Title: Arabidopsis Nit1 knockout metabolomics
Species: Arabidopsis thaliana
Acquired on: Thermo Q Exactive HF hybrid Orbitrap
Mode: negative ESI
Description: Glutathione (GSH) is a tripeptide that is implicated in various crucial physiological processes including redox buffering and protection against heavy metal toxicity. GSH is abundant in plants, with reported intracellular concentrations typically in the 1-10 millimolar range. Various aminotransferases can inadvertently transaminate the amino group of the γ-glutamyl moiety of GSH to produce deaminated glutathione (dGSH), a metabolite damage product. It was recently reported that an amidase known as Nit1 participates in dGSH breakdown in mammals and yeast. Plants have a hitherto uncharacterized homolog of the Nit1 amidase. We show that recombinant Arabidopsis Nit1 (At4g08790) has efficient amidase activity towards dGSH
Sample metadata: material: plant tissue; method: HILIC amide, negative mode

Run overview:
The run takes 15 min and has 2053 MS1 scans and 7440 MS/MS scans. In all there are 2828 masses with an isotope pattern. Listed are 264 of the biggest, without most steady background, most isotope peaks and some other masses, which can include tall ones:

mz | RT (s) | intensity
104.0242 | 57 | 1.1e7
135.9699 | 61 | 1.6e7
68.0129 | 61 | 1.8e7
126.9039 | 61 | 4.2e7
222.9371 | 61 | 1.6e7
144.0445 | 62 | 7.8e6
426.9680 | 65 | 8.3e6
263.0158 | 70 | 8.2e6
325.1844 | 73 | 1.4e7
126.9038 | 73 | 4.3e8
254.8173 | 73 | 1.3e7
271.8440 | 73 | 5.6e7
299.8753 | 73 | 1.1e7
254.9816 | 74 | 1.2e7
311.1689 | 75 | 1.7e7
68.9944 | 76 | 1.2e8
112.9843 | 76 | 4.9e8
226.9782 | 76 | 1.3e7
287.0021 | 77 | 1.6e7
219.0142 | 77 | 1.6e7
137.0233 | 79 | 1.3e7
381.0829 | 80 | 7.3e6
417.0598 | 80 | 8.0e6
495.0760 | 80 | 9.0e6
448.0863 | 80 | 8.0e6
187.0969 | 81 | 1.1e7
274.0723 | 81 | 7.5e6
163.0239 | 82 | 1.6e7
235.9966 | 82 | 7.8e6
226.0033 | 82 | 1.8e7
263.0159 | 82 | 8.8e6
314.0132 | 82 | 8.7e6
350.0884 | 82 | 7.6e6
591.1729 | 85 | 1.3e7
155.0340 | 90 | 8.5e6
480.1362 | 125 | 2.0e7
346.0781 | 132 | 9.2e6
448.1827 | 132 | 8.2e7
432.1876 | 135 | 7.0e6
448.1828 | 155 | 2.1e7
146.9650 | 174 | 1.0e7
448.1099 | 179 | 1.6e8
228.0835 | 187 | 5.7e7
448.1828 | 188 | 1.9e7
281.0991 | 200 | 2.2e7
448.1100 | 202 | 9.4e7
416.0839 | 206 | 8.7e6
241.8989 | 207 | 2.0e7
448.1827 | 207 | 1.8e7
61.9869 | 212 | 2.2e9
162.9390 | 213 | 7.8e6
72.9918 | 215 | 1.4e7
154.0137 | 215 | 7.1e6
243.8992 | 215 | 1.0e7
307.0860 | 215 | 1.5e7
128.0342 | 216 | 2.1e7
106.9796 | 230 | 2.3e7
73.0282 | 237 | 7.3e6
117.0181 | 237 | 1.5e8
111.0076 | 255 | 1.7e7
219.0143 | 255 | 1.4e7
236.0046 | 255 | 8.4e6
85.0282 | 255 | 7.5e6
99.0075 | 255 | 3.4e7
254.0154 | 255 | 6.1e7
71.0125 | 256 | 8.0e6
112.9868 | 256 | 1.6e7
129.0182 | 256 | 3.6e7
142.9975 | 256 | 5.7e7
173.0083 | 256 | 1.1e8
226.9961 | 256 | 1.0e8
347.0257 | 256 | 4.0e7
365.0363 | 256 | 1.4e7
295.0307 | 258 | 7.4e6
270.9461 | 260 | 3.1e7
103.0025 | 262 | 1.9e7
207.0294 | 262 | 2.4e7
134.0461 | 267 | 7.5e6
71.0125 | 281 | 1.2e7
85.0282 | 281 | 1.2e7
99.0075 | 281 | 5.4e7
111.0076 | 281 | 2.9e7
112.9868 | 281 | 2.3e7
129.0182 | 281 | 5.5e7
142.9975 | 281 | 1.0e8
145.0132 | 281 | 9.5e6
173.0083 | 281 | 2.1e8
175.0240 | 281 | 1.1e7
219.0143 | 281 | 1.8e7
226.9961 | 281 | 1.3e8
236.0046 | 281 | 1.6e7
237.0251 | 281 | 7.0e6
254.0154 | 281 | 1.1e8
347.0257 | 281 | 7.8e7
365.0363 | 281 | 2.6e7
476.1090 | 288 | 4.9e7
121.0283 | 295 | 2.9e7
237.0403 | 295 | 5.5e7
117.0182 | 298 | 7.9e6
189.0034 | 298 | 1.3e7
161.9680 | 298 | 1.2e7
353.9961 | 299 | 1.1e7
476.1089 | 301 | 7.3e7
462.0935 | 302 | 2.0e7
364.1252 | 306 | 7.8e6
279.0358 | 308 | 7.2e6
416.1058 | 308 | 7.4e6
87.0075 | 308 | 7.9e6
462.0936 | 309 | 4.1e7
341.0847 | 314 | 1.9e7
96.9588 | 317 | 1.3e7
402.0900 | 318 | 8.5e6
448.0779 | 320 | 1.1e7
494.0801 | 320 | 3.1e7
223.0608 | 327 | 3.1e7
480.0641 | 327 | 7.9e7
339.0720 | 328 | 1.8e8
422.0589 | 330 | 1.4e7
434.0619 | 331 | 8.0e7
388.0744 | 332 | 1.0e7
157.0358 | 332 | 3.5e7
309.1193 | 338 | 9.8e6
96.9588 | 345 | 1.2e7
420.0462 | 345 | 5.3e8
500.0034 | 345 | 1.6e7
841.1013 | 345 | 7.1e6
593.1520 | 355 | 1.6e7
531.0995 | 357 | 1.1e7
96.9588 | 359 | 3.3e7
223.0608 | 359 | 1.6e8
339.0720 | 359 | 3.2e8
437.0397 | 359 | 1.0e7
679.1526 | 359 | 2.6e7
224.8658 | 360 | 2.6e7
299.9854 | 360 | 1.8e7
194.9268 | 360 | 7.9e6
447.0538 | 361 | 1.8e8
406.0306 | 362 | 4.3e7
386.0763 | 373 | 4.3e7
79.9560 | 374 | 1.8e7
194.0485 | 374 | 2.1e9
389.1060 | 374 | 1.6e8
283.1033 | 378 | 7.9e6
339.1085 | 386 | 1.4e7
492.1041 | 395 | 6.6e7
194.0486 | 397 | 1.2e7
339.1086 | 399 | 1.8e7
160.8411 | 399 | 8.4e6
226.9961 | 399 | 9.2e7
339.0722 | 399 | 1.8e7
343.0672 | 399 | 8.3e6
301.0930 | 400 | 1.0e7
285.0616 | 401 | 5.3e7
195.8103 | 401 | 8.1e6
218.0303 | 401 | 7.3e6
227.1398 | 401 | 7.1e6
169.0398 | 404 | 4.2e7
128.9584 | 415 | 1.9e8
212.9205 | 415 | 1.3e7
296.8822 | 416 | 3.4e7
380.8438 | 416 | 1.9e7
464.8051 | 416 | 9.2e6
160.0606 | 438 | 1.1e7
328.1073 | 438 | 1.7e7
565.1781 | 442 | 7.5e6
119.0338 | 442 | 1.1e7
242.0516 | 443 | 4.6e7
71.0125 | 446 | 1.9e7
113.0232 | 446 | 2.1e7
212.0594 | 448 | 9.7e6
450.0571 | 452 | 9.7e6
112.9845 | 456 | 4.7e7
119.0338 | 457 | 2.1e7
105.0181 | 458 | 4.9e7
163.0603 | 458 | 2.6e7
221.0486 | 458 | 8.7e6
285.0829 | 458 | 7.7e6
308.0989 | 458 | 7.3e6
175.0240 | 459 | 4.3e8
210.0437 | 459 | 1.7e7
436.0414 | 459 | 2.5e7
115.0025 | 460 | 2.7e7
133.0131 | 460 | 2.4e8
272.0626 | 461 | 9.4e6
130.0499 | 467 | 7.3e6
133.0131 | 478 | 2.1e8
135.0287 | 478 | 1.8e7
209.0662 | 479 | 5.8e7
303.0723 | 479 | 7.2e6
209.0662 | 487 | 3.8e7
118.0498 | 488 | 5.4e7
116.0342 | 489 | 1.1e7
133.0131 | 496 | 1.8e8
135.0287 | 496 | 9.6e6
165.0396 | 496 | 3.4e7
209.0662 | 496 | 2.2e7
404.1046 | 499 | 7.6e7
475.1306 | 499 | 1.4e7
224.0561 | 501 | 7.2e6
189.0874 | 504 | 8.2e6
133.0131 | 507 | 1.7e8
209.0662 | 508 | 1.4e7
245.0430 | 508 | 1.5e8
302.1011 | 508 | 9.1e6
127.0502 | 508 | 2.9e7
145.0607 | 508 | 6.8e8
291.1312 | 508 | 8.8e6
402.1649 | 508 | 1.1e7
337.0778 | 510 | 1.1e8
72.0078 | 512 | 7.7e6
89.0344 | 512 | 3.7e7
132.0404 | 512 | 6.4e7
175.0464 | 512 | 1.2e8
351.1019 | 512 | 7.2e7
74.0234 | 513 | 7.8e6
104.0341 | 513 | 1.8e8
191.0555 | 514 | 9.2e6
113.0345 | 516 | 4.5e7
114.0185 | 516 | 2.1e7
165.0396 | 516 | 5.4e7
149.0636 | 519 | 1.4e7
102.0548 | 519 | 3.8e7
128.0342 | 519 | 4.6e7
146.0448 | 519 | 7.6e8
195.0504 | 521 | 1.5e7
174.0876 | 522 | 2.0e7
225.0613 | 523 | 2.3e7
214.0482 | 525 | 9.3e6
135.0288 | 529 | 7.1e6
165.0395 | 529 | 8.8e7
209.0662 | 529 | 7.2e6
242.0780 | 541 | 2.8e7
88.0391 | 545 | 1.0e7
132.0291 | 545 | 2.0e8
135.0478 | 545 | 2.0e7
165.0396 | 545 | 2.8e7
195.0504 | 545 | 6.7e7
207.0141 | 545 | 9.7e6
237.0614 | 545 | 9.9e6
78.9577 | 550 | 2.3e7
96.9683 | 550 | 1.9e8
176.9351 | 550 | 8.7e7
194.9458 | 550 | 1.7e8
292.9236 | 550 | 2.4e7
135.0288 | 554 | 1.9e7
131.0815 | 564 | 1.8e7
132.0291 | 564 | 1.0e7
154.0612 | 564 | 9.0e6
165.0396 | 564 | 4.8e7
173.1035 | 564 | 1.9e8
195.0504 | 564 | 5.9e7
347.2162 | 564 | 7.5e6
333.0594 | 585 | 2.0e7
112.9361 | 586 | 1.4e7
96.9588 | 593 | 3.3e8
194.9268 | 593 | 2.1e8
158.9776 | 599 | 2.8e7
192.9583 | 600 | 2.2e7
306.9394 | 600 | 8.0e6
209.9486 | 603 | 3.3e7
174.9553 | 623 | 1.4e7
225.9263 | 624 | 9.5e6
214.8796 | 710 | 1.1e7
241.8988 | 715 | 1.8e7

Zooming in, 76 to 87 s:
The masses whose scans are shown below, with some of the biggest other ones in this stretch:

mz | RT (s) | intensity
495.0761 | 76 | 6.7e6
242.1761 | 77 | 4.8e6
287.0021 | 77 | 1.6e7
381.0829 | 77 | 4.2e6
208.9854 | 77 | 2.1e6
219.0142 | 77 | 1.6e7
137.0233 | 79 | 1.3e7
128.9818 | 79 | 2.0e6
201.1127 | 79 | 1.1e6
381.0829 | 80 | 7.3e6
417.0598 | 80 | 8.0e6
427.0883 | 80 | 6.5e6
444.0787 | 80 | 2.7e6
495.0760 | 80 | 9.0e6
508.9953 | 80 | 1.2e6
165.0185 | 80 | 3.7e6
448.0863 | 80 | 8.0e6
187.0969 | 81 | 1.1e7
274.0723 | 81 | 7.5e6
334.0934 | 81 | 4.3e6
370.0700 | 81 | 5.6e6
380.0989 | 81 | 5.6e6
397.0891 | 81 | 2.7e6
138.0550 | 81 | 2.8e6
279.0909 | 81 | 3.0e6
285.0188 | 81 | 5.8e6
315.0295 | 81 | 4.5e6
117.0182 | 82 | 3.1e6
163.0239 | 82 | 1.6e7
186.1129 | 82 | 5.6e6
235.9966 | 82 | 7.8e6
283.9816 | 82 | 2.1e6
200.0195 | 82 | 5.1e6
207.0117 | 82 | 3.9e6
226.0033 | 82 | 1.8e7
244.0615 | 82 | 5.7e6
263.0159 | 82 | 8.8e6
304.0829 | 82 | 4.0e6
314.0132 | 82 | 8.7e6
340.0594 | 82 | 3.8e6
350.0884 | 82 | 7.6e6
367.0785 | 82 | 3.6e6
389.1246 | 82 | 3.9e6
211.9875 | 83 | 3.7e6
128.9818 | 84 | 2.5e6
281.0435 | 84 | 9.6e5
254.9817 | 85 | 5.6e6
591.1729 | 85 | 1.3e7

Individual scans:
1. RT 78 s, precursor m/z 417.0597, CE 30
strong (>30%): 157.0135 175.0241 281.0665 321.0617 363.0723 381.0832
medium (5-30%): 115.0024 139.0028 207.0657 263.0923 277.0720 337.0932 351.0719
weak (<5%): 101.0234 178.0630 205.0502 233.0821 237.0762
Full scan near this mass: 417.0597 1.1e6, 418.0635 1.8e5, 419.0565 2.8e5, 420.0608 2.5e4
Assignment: Ion formula C17H18ClO10-; adduct and structure open. This ion alone may not settle the call.

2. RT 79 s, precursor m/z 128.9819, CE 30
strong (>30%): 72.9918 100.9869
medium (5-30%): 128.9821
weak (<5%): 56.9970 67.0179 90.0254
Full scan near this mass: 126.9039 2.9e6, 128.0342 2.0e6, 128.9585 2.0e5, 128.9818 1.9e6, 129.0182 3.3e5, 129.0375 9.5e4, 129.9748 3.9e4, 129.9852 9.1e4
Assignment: Ion C4HO5-, likely [M-H]- of C4H2O5; structure open. Estimated probability 0.76.
Peak assignments: 72.9918 = C2HO3- loss of C2O2; 100.9869 = C3HO4- loss of CO; 128.9821 = C4HO5- precursor

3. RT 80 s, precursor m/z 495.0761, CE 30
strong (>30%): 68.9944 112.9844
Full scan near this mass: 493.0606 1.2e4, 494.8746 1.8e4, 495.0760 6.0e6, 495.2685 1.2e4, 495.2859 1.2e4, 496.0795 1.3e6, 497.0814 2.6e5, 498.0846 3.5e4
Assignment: Elutes with scan 1, and together they fit one molecule, C17H18O10, as [M+Cl]- there and [M+CF3COO]- here. The ion is then C19H18F3O12-.
Peak assignments: 68.9944 = CF3-; 112.9844 = C2F3O2-

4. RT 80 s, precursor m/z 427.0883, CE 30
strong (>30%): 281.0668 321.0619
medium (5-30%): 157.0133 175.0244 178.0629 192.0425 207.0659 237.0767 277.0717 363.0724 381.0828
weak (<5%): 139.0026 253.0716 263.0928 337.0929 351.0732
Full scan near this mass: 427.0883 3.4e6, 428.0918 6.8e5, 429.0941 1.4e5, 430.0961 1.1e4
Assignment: Appears at about the same time as scan 3, and together they fit one molecule, C17H18O10, as [M+CF3COO]- there and [M+HCOO]- here. That would make the ion C18H19O12-.

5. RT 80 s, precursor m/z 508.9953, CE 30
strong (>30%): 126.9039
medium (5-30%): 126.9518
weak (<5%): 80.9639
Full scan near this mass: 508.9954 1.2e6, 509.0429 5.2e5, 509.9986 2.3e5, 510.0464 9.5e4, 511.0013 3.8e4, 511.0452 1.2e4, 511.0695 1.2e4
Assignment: Likely inorganic or metal-containing ion. Estimated probability 0.65.

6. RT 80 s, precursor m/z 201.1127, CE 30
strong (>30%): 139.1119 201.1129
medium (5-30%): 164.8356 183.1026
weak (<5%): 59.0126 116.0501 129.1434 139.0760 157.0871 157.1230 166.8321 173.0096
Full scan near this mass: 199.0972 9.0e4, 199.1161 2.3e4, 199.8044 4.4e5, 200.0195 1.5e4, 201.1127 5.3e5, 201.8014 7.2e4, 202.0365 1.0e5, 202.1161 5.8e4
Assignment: Best ion formula, uncertain: C10H17O4-. This spectrum alone may not be enough to confirm it. Estimated probability 0.76.
Peak assignments: 59.0126 = C2H3O2-; 139.0760 = C8H11O2- loss of C2H6O2; 139.1119 = C9H15O- loss of CH2O3; 201.1129 = C10H17O4- precursor
Ranked candidates for C10H18O4 [M-H]-: Sebacic acid, O=C(O)CCCCCCCCC(=O)O: 0.24; 3,4-dimethyloctanedioic acid, CC(CCCC(=O)O)C(C)CC(=O)O: 0.06; something else: 0.70

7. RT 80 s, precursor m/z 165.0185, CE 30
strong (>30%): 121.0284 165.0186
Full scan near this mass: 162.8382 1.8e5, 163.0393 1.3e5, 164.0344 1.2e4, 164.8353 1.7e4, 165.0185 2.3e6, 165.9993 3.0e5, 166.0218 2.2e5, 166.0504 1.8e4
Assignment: Ion C8H5O4-, likely [M-H]- of C8H6O4; structure open. A better scan would help confirm this. Estimated probability 0.90.
Peak assignments: 121.0284 = C7H5O2- loss of CO2; 165.0186 = C8H5O4- precursor

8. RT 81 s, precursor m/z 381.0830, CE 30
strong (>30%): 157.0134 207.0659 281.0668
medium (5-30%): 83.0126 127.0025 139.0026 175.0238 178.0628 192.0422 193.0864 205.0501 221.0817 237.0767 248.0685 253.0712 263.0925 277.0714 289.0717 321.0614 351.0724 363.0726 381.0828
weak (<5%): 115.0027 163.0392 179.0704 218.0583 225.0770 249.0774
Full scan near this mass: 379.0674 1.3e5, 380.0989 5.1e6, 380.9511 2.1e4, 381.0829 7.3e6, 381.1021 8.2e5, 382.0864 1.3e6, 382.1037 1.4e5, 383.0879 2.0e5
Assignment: Comes out with scan 3, and together they fit one molecule, C17H18O10, as [M+CF3COO]- there and [M-H]- here. So this ion is probably C17H17O10-.

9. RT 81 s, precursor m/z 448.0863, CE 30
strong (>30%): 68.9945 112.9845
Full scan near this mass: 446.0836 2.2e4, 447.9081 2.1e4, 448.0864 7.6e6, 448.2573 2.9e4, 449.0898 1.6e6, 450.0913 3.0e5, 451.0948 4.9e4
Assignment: Best ion formula, uncertain: C18H17F3NO9-. This ion alone may not settle the call. Estimated probability 0.72.
Peak assignments: 68.9945 = CF3-; 112.9845 = C2F3O2-

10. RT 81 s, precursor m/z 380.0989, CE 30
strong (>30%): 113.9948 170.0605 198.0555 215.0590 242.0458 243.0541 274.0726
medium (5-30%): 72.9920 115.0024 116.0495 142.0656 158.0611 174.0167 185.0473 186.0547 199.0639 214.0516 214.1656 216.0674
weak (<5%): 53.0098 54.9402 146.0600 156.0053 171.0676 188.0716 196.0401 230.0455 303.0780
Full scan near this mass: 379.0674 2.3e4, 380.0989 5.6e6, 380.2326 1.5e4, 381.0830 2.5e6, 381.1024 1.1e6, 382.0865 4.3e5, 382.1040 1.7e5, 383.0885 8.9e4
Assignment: Ion formula C17H18NO9-; adduct and structure open. This ion alone may not settle the call.

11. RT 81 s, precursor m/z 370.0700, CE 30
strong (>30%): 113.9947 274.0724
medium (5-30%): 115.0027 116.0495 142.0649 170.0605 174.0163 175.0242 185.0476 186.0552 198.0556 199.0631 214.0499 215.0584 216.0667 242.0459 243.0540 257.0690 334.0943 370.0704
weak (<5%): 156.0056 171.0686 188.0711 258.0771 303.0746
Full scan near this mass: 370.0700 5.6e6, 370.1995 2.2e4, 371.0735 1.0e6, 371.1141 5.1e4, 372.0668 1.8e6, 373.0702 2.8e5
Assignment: Comes out with scan 10, and together they fit one molecule, C16H17NO7, as [M+HCOO]- there and [M+Cl]- here. The ion is then C16H17ClNO7-.

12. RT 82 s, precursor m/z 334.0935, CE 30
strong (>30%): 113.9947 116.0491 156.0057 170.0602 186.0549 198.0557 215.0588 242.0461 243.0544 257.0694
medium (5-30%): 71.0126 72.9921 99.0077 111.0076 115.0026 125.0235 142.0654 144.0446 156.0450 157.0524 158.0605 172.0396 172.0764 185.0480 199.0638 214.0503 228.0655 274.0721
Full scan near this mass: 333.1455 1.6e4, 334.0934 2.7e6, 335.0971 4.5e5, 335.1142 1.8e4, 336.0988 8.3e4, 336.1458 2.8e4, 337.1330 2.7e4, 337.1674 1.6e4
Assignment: Appears at about the same time as scan 10, and the two masses fit one molecule, C16H17NO7, as [M+HCOO]- there and [M-H]- here. The ion is then C16H16NO7-.
Peak assignments: 71.0126 = C3H3O2-; 72.9921 = C2HO3-; 99.0077 = C4H3O3-; 111.0076 = C5H3O3-; 113.9947 = C4H2O4-•; 115.0026 = C4H3O4-; 116.0491 = C8H6N-; 125.0235 = C6H5O3-; 142.0654 = C10H8N-; 144.0446 = C9H6NO-; 156.0057 = C6H4O5-•; 156.0450 = C10H6NO-; 157.0524 = C10H7NO-•; 158.0605 = C10H8NO-; 170.0602 = C11H8NO-; 172.0396 = C10H6NO2-; 172.0764 = C11H10NO-; 186.0549 = C11H8NO2-; 214.0503 = C12H8NO3-; 228.0655 = C13H10NO3-

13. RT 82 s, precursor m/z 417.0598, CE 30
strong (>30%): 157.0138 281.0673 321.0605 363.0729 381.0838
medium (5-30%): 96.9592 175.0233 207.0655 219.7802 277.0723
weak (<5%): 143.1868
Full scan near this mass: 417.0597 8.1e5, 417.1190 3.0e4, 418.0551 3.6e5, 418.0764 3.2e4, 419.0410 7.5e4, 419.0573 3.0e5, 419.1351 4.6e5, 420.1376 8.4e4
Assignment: Appears at about the same time as scan 3, and the two masses fit one molecule, C17H18O10, as [M+CF3COO]- there and [M+Cl]- here. So this ion is probably C17H18ClO10-.

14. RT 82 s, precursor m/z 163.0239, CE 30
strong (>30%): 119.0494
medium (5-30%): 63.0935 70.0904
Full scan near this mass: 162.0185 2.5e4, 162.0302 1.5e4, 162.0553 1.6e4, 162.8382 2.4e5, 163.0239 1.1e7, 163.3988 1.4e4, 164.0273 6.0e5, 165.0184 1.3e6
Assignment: Best ion formula, uncertain: C5H7O6-. This ion alone may not settle the call.

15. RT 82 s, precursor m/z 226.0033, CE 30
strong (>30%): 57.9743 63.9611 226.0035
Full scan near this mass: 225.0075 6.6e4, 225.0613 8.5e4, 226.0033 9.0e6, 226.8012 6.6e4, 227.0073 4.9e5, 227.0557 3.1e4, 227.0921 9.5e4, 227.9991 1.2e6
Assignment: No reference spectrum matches. Formula candidates: C5H8NO7S-, score 0.27.

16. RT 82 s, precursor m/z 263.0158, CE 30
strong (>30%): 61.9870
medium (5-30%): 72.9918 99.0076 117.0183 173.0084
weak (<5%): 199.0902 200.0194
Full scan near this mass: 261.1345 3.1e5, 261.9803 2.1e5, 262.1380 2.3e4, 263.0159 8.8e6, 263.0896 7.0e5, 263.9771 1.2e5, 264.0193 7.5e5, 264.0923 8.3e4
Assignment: Best ion formula, uncertain: C7H7N2O9-. Estimated probability 0.70.
Peak assignments: 72.9918 = C2HO3-; 99.0076 = C4H3O3-; 117.0183 = C4H5O4-; 173.0084 = C6H5O6- loss of CH2N2O3

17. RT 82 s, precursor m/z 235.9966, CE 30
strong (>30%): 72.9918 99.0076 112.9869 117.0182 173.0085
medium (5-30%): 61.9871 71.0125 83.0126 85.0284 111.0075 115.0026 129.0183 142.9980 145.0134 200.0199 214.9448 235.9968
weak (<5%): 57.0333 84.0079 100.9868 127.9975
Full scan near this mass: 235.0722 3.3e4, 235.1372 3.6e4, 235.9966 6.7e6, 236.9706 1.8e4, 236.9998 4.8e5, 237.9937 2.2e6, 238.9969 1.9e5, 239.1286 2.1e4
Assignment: Best ion formula, uncertain: C7H7ClNO6-. Estimated probability 0.66.
Peak assignments: 71.0125 = C3H3O2-; 72.9918 = C2HO3-; 83.0126 = C4H3O2-; 85.0284 = C4H5O2-; 99.0076 = C4H3O3-; 111.0075 = C5H3O3-; 112.9869 = C4HO4-; 115.0026 = C4H3O4-; 117.0182 = C4H5O4-; 129.0183 = C5H5O4-; 142.9980 = C5H3O5- loss of C2H4ClNO; 145.0134 = C5H5O5- loss of C2H2ClNO; 173.0085 = C6H5O6- loss of CH2ClN; 235.9968 = C7H7ClNO6- precursor

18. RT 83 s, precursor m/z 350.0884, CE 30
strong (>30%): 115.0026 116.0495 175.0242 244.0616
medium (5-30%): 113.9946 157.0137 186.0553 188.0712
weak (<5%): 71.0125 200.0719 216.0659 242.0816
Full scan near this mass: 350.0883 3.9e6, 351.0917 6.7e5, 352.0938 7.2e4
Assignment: Best ion formula, uncertain: C16H16NO8-. Estimated probability 0.82.
Peak assignments: 113.9946 = C4H2O4-•; 115.0026 = C4H3O4-; 116.0495 = C8H6N-; 157.0137 = C6H5O5-; 175.0242 = C6H7O6-; 186.0553 = C11H8NO2-; 188.0712 = C11H10NO2-

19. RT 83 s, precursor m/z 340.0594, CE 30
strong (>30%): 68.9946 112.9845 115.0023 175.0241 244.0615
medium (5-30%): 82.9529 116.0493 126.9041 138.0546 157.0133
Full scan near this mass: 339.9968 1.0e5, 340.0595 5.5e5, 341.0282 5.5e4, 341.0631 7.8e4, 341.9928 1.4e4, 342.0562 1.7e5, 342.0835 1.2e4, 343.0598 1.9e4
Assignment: Elutes with scan 18, and together they fit one molecule, C15H15NO6, as [M+HCOO]- there and [M+Cl]- here. That would make the ion C15H15ClNO6-.

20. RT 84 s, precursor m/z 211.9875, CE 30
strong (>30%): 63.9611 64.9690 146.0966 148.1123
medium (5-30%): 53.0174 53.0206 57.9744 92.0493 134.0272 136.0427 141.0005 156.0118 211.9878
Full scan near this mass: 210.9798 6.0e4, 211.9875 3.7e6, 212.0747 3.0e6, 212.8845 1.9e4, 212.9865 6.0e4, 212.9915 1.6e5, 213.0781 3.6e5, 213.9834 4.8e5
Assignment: Best ion formula, uncertain: C5H8NO4S2-. The selected precursor is its M+2 isotope peak.

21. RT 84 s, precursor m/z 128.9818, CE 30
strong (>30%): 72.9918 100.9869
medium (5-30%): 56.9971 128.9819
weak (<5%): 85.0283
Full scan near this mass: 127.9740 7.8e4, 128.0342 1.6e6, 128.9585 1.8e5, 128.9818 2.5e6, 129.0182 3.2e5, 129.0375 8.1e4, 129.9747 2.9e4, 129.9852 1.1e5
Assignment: Ion C4HO5-, likely [M-H]- of C4H2O5; structure open. Estimated probability 0.76.
Peak assignments: 56.9971 = C2HO2- loss of C2O3; 72.9918 = C2HO3- loss of C2O2; 100.9869 = C3HO4- loss of CO; 128.9819 = C4HO5- precursor

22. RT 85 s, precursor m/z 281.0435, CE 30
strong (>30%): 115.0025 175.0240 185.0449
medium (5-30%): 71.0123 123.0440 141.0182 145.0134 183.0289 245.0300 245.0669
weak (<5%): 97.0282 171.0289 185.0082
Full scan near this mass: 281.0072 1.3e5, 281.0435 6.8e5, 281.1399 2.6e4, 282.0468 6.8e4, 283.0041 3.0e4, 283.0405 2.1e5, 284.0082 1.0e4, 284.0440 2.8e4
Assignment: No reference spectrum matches. Formula candidates: C9H14O8P-, score 0.63; C10H14ClO7-, score 0.27. The first would be C9H15O8P as [M-H]-. Under C9H14O8P-: fragment formulas: 185.0449 C8H9O5-, 183.0289 C8H7O5-, 171.0289 C7H7O5-, 145.0134 C5H5O5-, 141.0182 C6H5O4-, 123.0440 C7H7O2-, 115.0025 C4H3O4-, 71.0123 C3H3O2-.

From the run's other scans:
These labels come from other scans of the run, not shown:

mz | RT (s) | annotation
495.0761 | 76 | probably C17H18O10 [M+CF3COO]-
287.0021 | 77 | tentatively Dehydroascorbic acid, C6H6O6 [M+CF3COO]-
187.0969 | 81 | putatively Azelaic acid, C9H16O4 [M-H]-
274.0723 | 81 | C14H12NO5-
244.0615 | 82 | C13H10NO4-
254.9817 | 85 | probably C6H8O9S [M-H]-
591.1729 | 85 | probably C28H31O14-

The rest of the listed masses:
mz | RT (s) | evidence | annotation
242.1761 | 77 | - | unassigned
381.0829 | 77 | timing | probably [M-H]- of the molecule that gives 495.0761 (C17H18O10)
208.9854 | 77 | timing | probably [M+Cl]- of the molecule that gives 287.0021 (tentatively Dehydroascorbic acid)
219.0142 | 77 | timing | probably [M+HCOO]- of the molecule that gives 287.0021 (tentatively Dehydroascorbic acid)
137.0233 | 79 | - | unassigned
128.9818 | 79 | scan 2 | probably C4H2O5 [M-H]-
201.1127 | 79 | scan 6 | tentatively C10H17O4-
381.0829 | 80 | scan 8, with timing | probably [M-H]- of the molecule that gives 495.0760 (C17H18O10)
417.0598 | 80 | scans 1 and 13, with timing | probably [M+Cl]- of the molecule that gives 495.0760 (C17H18O10)
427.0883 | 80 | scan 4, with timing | probably [M+HCOO]- of the molecule that gives 495.0760 (C17H18O10)
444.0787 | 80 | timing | probably [M+NO3]- of the molecule that gives 495.0760 (C17H18O10)
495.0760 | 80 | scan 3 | probably C17H18O10 [M+CF3COO]-
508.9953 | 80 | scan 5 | probably an inorganic or metal-containing ion
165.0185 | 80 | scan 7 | probably C8H6O4 [M-H]-
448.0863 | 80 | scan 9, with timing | tentatively C18H17F3NO9-, though it may just be [M+HCOO+HCOONa]- of the molecule that gives 380.0989 (C16H17NO7)
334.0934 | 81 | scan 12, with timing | probably [M-H]- of the molecule that gives 380.0989 (C16H17NO7)
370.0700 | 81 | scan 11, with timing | probably [M+Cl]- of the molecule that gives 380.0989 (C16H17NO7)
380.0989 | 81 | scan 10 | probably C17H18NO9-, which with 334.0934, 370.0700 and 397.0891 fits [M+HCOO]- of C16H17NO7
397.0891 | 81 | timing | probably [M+NO3]- of the molecule that gives 380.0989 (C16H17NO7)
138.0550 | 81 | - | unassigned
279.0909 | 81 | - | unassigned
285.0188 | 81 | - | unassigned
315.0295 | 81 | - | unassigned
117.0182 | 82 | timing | probably an in-source fragment of the molecule that gives 263.0159 (tentatively C7H7N2O9-)
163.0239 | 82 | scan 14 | tentatively C5H7O6-
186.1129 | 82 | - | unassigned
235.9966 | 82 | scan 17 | tentatively C7H7ClNO6-, which with 200.0195, 263.0159 and 314.0132 fits [M+Cl]- of C7H7NO6
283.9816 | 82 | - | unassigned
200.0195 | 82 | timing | probably [M-H]- of the molecule that gives 235.9966 (tentatively C7H7NO6)
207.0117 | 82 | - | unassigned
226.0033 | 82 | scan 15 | unassigned
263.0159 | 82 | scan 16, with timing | probably [M+NO3]- of the molecule that gives 235.9966 (tentatively C7H7NO6)
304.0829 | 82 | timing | probably [M-H]- of the molecule that gives 350.0884 (tentatively C15H15NO6)
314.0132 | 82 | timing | probably [M+CF3COO]- of the molecule that gives 235.9966 (tentatively C7H7NO6)
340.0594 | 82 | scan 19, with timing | probably [M+Cl]- of the molecule that gives 350.0884 (tentatively C15H15NO6)
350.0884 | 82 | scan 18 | tentatively C16H16NO8-, which with 304.0829, 340.0594 and 367.0785 fits [M+HCOO]- of C15H15NO6
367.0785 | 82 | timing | probably [M+NO3]- of the molecule that gives 350.0884 (tentatively C15H15NO6)
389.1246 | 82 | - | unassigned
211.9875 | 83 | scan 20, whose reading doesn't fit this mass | unassigned
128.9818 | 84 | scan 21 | probably C4H2O5 [M-H]-
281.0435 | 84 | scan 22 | unassigned

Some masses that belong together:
- At 76 s, 2 masses probably come from one molecule, C17H18O10: 495.0761 [M+CF3COO]- and 381.0829 [M-H]-.
- At 77 s, 3 masses probably come from one molecule, tentatively Dehydroascorbic acid (C6H6O6): 287.0021 [M+CF3COO]-, 219.0142 [M+HCOO]- and 208.9854 [M+Cl]-.
- At 80 s, 5 masses probably come from one molecule, C17H18O10: 495.0760 [M+CF3COO]-, 381.0829 [M-H]-, 427.0883 [M+HCOO]-, 417.0598 [M+Cl]- and 444.0787 [M+NO3]-.
- At 81 s, 4 masses probably come from one molecule, C16H17NO7: 380.0989 [M+HCOO]-, 334.0934 [M-H]-, 370.0700 [M+Cl]- and 397.0891 [M+NO3]-.
- At 82 s, 4 masses probably come from one molecule, C7H7NO6: 235.9966 [M+Cl]-, 200.0195 [M-H]-, 263.0159 [M+NO3]- and 314.0132 [M+CF3COO]-.
- At 82 s, 4 masses probably come from one molecule, C15H15NO6: 350.0884 [M+HCOO]-, 304.0829 [M-H]-, 340.0594 [M+Cl]- and 367.0785 [M+NO3]-.